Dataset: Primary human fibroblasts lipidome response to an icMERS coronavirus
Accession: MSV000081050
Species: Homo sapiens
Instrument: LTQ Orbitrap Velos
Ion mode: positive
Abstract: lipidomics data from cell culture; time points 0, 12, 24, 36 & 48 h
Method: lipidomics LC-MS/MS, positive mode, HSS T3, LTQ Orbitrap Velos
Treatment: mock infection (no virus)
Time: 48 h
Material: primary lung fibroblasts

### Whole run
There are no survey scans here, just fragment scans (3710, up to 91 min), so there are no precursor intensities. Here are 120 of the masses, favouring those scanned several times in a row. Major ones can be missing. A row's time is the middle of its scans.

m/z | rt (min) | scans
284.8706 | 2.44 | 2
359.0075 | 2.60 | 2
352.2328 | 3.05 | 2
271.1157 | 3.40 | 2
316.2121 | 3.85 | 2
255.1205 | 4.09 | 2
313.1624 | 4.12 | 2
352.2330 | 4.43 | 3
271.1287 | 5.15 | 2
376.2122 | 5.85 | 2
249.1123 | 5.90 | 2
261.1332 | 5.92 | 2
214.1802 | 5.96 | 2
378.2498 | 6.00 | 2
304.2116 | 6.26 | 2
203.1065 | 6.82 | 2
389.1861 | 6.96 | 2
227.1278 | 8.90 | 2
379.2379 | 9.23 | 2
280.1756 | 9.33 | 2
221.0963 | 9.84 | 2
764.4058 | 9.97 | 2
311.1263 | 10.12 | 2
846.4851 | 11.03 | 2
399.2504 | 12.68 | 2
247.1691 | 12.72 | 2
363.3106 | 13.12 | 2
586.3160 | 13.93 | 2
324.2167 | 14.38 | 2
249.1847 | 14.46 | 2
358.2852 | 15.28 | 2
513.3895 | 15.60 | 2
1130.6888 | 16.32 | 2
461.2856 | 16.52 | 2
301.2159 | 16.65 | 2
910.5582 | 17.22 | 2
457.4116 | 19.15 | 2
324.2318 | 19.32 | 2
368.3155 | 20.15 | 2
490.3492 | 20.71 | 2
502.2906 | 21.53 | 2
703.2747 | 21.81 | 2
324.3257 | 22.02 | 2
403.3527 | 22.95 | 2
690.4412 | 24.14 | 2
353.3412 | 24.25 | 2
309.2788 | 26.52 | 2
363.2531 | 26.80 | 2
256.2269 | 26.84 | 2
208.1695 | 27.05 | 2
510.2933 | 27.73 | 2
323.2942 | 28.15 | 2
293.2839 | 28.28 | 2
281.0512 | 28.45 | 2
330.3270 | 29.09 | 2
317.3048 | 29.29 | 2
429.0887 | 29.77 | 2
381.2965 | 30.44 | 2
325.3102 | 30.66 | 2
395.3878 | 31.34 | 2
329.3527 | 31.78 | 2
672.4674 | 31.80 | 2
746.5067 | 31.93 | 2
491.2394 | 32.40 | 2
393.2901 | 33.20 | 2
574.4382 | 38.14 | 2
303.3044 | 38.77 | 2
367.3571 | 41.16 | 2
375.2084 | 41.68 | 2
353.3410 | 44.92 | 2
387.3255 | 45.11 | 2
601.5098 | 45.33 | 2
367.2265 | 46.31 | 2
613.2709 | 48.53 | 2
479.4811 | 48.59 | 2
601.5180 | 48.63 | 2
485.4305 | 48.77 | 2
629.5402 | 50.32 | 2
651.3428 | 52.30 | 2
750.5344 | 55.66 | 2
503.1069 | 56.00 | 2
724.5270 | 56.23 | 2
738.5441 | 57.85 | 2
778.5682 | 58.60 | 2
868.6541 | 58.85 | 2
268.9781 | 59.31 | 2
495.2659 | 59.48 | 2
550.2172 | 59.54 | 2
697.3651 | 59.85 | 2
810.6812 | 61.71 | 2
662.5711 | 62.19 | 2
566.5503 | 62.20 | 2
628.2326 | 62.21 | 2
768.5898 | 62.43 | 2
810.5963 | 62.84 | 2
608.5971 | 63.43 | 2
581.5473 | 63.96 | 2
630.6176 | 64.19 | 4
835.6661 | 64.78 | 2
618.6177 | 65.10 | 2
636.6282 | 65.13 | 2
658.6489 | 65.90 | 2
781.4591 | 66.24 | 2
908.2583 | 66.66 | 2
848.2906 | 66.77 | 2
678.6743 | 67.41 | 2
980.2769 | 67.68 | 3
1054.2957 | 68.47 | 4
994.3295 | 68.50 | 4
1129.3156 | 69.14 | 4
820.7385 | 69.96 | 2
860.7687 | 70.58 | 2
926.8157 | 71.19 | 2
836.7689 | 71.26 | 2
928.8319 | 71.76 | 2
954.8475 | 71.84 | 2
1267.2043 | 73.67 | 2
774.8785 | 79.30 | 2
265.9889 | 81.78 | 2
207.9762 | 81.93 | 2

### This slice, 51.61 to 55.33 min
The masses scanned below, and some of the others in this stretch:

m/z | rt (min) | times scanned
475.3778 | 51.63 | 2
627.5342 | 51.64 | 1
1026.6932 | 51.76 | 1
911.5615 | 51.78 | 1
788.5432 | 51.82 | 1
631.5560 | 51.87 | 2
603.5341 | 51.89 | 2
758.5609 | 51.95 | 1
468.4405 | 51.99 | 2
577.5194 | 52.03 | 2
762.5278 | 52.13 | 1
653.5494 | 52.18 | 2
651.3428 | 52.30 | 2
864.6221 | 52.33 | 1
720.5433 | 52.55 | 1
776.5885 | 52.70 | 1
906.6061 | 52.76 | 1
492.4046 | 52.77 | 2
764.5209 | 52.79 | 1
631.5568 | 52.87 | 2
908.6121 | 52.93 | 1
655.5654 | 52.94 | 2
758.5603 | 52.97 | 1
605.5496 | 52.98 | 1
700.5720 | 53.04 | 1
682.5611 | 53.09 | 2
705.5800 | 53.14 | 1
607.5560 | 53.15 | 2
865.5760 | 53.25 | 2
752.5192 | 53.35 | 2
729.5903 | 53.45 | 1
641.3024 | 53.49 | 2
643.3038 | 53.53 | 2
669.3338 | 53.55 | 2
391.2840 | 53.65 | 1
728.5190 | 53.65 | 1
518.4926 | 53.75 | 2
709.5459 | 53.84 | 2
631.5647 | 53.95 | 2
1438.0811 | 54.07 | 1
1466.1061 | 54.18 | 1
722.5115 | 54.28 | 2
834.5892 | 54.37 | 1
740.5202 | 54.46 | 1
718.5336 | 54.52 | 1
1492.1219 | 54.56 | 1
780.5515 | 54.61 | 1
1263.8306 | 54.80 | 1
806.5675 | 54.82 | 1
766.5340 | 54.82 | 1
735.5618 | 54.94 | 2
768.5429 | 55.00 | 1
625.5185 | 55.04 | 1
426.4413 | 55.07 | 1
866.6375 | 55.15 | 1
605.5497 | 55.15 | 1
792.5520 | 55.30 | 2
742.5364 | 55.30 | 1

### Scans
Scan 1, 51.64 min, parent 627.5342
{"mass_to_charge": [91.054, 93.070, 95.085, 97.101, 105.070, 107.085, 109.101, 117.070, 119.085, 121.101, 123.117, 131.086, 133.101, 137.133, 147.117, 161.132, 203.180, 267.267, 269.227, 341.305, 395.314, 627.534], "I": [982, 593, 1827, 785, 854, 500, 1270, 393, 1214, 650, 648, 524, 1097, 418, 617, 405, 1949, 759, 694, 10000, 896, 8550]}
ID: Best ion formula, uncertain: C41H71O4+.
Peaks: 627.534 = precursor; 395.314 = C24H43O4+; 341.305 = C21H41O3+; 269.227 = C20H29+; 267.267 = C18H35O+; 203.180 = C15H23+; 161.132 = C12H17+; 147.117 = C11H15+; 137.133 = C10H17+; 133.101 = C10H13+; 131.086 = C10H11+; 123.117 = C9H15+; 121.101 = C9H13+; 119.085 = C9H11+; 109.101 = C8H13+; 107.085 = C8H11+; 105.070 = C8H9+; 97.101 = C7H13+; 95.085 = C7H11+; 93.070 = C7H9+; 91.054 = C7H7+

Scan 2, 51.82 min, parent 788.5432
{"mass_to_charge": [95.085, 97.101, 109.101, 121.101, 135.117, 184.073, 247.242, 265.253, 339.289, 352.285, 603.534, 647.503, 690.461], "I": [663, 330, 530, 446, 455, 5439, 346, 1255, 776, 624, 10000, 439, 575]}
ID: PS 36:2, C42H78NO10P, [M+H]+; phosphatidylserine by its class-specific fragments. Only the total of carbons and double bonds is known.
Peaks: 603.534 = C39H71O4+; 352.285 = C21H38NO3+; 339.289 = C21H39O3+; 265.253 = C18H33O+; 135.117 = C10H15+; 121.101 = C9H13+; 109.101 = C8H13+; 95.085 = C7H11+

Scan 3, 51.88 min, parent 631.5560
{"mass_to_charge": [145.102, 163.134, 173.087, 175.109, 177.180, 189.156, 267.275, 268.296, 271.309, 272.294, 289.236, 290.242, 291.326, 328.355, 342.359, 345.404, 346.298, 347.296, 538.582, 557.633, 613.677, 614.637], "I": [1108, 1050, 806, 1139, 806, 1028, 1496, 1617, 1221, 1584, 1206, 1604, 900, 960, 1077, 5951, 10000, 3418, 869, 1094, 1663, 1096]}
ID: Fragments with one fitting formula: 145.102 C11H13+.

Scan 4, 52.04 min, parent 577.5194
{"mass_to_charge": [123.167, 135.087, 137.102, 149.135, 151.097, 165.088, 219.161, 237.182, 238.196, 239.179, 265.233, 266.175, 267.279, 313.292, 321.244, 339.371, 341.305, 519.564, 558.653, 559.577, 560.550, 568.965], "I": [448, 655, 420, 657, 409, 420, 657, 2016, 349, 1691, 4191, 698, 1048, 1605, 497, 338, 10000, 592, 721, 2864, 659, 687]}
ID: Best ion formula, uncertain: C37H69O4+.

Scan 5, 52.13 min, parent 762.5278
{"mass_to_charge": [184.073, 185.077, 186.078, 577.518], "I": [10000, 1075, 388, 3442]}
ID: [M+H]+ of PS 34:1, C40H76NO10P (rule-based lipid annotation). Sum composition; the individual chains are not resolved.
Peaks: 577.518 = C37H69O4+

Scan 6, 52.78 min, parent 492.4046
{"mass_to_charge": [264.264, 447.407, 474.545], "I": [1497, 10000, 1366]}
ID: Best ion formula, uncertain: C30H54NO4+. A better scan would help confirm this. Estimated probability 0.77.
Peaks: 447.407 = C29H53NO2+•

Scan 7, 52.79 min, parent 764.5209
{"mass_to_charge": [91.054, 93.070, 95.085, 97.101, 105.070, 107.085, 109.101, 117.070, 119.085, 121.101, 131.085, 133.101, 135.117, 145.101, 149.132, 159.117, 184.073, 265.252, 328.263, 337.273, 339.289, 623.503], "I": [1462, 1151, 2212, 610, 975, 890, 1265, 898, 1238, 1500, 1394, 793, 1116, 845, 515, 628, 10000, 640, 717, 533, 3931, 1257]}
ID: The ion is C43H75NO8P+. Estimated probability 0.98.
Peaks: 623.503 = C41H67O4+; 339.289 = C21H39O3+; 337.273 = C21H37O3+; 328.263 = C22H34NO+; 265.252 = C18H33O+; 184.073 = C5H15NO4P+; 159.117 = C12H15+; 149.132 = C11H17+; 145.101 = C11H13+; 135.117 = C10H15+; 133.101 = C10H13+; 131.085 = C10H11+; 121.101 = C9H13+; 119.085 = C9H11+; 117.070 = C9H9+; 109.101 = C8H13+; 107.085 = C8H11+; 105.070 = C8H9+; 97.101 = C7H13+; 95.085 = C7H11+; 93.070 = C7H9+; 91.054 = C7H7+

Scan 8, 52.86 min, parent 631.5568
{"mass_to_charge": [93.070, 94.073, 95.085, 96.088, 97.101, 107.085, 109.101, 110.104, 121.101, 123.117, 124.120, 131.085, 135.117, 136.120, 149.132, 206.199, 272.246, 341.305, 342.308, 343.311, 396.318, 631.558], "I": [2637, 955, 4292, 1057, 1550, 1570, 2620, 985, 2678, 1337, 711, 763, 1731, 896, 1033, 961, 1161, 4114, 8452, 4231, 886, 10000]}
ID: Fragments with one fitting formula: 149.132 C11H17+, 135.117 C10H15+, 131.085 C10H11+, 123.117 C9H15+, 121.101 C9H13+, 109.101 C8H13+, 107.085 C8H11+, 97.101 C7H13+, 95.085 C7H11+, 93.070 C7H9+.

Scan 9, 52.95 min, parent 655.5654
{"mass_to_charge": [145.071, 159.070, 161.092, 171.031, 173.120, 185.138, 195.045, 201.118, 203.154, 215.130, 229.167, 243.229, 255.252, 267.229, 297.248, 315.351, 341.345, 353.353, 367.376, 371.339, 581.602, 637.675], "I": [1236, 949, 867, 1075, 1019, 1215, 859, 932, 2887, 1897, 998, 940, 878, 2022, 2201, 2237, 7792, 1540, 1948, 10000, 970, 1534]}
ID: The ion is C43H75O4+. A better scan would help confirm this.

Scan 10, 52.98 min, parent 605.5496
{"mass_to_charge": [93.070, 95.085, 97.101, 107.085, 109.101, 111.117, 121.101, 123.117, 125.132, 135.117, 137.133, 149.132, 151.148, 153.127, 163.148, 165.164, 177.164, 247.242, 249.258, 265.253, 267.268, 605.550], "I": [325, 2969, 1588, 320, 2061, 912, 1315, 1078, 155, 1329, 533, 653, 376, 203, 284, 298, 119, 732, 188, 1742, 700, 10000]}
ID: Likely formula C39H74O5 ([M+H-H2O]+, ion C39H73O4+). Estimated probability 0.95.
Peaks: 605.550 = precursor; 267.268 = C18H35O+; 265.253 = C18H33O+; 249.258 = C18H33+; 247.242 = C18H31+; 177.164 = C13H21+; 165.164 = C12H21+; 163.148 = C12H19+; 153.127 = C10H17O+; 151.148 = C11H19+; 149.132 = C11H17+; 137.133 = C10H17+; 135.117 = C10H15+; 125.132 = C9H17+; 123.117 = C9H15+; 121.101 = C9H13+; 111.117 = C8H15+; 109.101 = C8H13+; 107.085 = C8H11+; 97.101 = C7H13+; 95.085 = C7H11+; 93.070 = C7H9+

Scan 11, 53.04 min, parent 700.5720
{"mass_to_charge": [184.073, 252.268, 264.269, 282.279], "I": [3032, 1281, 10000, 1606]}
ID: Level 3: HexCer 18:1;O2/16:0 | C40H77NO8 | [M+H]+. Double-bond positions are not determined.
Peaks: 282.279 = C18H36NO+; 264.269 = C18H34N+; 252.268 = C17H34N+

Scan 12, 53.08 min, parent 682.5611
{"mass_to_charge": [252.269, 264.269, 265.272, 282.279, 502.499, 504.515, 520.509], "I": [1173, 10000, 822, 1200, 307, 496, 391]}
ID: Likely formula C40H77NO8 ([M+H-H2O]+, ion C40H76NO7+). Estimated probability 0.99.
Peaks: 504.515 = C34H66NO+; 282.279 = C18H36NO+; 264.269 = C18H34N+; 252.269 = C17H34N+

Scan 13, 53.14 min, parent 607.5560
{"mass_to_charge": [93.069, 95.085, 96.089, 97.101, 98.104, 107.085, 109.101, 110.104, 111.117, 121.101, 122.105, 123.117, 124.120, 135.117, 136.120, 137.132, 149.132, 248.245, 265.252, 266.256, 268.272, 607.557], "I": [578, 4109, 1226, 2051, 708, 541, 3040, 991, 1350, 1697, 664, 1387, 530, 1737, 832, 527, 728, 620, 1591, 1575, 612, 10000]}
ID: Best ion formula, uncertain: C39H73O4+.

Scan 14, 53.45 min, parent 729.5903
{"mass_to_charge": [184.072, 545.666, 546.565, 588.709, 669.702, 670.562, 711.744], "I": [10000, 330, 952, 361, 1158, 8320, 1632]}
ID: Fragments are those of a sphingomyelin. Mass fits SM 36:2;O2, C41H81N2O6P, as [M+H]+. Sum composition; the individual chains are not resolved.
Peaks: 184.072 = C5H15NO4P+

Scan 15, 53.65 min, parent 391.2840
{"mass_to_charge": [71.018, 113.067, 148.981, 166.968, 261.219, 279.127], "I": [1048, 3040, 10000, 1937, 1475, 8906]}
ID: Best ion formula, uncertain: C24H39O4+. A better scan would help confirm this. Some main peaks are unassigned, so the spectrum may be mixed.

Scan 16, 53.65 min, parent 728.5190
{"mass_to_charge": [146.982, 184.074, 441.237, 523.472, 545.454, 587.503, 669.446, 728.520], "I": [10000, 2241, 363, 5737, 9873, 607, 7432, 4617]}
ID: The ion is C38H76NNaO8P+. Estimated probability 0.96.
Peaks: 728.520 = precursor; 669.446 = C35H67NaO8P+ (C3H9N lost); 523.472 = C33H63O4+; 146.982 = C2H5NaO4P+

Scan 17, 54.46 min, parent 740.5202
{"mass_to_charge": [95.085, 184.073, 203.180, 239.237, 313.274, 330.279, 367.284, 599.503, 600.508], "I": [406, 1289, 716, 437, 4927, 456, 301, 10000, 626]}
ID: The ion is C41H75NO8P+. Estimated probability 1.00. Likely class: Glycerophospholipids.
Peaks: 599.503 = C39H67O4+; 330.279 = C22H36NO+; 313.274 = C19H37O3+; 239.237 = C16H31O+; 203.180 = C15H23+; 184.073 = C5H15NO4P+; 95.085 = C7H11+

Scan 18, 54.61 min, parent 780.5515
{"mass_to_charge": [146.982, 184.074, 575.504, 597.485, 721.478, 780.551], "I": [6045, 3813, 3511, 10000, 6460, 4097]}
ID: Likely formula C42H80NO8P ([M+Na]+, ion C42H80NNaO8P+). Estimated probability 0.96. Likely class: Glycerophospholipids.
Peaks: 780.551 = precursor; 721.478 = C39H71NaO8P+ (C3H9N lost); 575.504 = C37H67O4+; 146.982 = C2H5NaO4P+

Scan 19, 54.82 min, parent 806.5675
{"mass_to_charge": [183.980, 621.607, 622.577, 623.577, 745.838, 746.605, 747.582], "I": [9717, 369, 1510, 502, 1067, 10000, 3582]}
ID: Best ion formula, uncertain: C46H81NO8P+. A better scan would help confirm this.

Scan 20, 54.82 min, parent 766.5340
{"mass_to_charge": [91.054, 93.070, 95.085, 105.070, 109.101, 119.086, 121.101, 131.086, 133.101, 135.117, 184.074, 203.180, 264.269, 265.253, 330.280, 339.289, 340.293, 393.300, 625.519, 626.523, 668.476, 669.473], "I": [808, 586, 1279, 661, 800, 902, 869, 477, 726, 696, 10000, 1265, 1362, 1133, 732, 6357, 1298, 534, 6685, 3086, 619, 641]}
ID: The ion is C43H77NO8P+. Estimated probability 0.99.
Peaks: 625.519 = C41H69O4+; 393.300 = C24H41O4+; 339.289 = C21H39O3+; 330.280 = C22H36NO+; 265.253 = C18H33O+; 264.269 = C18H34N+; 203.180 = C15H23+; 184.074 = C5H15NO4P+; 135.117 = C10H15+; 133.101 = C10H13+; 131.086 = C10H11+; 121.101 = C9H13+; 119.086 = C9H11+; 109.101 = C8H13+; 105.070 = C8H9+; 95.085 = C7H11+; 93.070 = C7H9+; 91.054 = C7H7+

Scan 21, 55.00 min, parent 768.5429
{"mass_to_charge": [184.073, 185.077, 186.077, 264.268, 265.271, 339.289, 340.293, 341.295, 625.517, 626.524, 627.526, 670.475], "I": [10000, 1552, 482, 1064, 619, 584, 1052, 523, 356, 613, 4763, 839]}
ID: Best ion formula, uncertain: C43H77NO8P+. What was isolated is the M+2 isotope of that ion. Estimated probability 0.80.

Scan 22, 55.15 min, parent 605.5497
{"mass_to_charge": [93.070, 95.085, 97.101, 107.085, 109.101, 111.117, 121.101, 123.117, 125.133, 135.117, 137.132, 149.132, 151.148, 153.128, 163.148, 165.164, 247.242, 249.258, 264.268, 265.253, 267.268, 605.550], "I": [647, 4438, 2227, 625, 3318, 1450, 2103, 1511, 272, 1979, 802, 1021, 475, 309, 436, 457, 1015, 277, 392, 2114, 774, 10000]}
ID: The ion is C39H73O4+. Estimated probability 1.00.
Peaks: 605.550 = precursor; 267.268 = C18H35O+; 265.253 = C18H33O+; 249.258 = C18H33+; 247.242 = C18H31+; 165.164 = C12H21+; 163.148 = C12H19+; 153.128 = C10H17O+; 151.148 = C11H19+; 149.132 = C11H17+; 137.132 = C10H17+; 135.117 = C10H15+; 125.133 = C9H17+; 123.117 = C9H15+; 121.101 = C9H13+; 111.117 = C8H15+; 109.101 = C8H13+; 107.085 = C8H11+; 97.101 = C7H13+; 95.085 = C7H11+; 93.070 = C7H9+

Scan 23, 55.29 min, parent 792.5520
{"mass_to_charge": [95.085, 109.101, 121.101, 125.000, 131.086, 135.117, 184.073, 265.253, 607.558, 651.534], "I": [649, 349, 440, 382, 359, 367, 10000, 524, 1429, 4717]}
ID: The ion is C45H79NO8P+. A better scan would help confirm this. Estimated probability 0.91.
Peaks: 651.534 = C43H71O4+; 265.253 = C18H33O+; 184.073 = C5H15NO4P+; 121.101 = C9H13+; 95.085 = C7H11+

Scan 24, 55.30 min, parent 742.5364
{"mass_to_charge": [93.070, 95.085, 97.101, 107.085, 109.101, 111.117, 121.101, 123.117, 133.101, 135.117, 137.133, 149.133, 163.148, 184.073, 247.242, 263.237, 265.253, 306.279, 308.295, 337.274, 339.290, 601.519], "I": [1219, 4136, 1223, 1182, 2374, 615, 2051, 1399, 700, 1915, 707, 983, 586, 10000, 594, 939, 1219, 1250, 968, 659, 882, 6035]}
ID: The ion is C41H77NO8P+. Estimated probability 1.00.
Peaks: 601.519 = C39H69O4+; 339.290 = C21H39O3+; 337.274 = C21H37O3+; 308.295 = C20H38NO+; 306.279 = C20H36NO+; 265.253 = C18H33O+; 263.237 = C18H31O+; 247.242 = C18H31+; 184.073 = C5H15NO4P+; 163.148 = C12H19+; 149.133 = C11H17+; 137.133 = C10H17+; 135.117 = C10H15+; 133.101 = C10H13+; 123.117 = C9H15+; 121.101 = C9H13+; 111.117 = C8H15+; 109.101 = C8H13+; 107.085 = C8H11+; 97.101 = C7H13+; 95.085 = C7H11+; 93.070 = C7H9+

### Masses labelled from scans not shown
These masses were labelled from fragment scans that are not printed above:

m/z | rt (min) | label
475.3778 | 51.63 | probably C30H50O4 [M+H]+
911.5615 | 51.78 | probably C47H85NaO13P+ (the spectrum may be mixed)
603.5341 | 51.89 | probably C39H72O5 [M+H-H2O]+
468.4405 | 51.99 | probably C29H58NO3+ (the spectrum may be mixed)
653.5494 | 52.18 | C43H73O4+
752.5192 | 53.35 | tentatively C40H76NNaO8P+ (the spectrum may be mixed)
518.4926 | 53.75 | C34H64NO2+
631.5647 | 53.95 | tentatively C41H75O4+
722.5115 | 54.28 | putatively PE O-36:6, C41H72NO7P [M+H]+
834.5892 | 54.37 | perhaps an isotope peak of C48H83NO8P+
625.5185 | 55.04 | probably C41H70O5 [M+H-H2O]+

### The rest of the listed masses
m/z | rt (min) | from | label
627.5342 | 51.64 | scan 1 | tentatively C41H71O4+
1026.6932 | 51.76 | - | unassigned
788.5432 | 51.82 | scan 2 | PS 36:2, C42H78NO10P [M+H]+
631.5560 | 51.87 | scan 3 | unassigned
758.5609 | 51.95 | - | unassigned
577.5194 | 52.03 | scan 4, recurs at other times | tentatively C37H69O4+ (perhaps background, or a peak's tail)
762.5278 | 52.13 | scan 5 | PS 34:1, C40H76NO10P [M+H]+
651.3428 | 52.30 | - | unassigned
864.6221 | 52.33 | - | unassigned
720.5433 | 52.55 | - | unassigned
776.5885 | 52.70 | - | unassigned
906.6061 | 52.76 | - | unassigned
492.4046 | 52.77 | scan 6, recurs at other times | tentatively C30H54NO4+ (perhaps background, or a peak's tail)
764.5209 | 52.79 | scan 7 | C43H75NO8P+
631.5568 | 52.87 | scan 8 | unassigned
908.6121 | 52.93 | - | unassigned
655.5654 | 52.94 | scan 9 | probably C43H75O4+
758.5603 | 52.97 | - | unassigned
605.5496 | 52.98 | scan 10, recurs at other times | probably C39H74O5 [M+H-H2O]+ (perhaps background, or a peak's tail)
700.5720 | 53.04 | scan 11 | HexCer 18:1;O2/16:0, C40H77NO8 [M+H]+
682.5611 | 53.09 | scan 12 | probably C40H77NO8 [M+H-H2O]+
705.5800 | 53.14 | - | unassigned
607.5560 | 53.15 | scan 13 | perhaps an isotope peak of C39H73O4+
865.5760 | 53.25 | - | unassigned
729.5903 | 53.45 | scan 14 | SM 36:2;O2, C41H81N2O6P [M+H]+
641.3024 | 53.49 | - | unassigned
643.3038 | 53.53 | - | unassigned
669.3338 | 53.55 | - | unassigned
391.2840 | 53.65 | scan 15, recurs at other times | tentatively C24H39O4+ (the spectrum may be mixed) (perhaps background, or a peak's tail)
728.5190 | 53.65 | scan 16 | C38H76NNaO8P+
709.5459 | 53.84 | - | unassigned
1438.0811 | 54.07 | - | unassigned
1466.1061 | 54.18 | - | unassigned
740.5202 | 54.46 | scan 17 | C41H75NO8P+
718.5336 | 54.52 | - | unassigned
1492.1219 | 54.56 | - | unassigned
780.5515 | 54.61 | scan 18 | probably C42H80NO8P [M+Na]+
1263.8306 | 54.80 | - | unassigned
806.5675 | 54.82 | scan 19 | tentatively C46H81NO8P+
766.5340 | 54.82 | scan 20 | C43H77NO8P+
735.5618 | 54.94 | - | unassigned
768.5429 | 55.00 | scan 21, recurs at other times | perhaps an isotope peak of C43H77NO8P+ (perhaps background, or a peak's tail)
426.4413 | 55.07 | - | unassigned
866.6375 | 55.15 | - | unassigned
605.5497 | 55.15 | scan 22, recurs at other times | C39H73O4+ (perhaps background, or a peak's tail)
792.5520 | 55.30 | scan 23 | probably C45H79NO8P+
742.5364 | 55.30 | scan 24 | C41H77NO8P+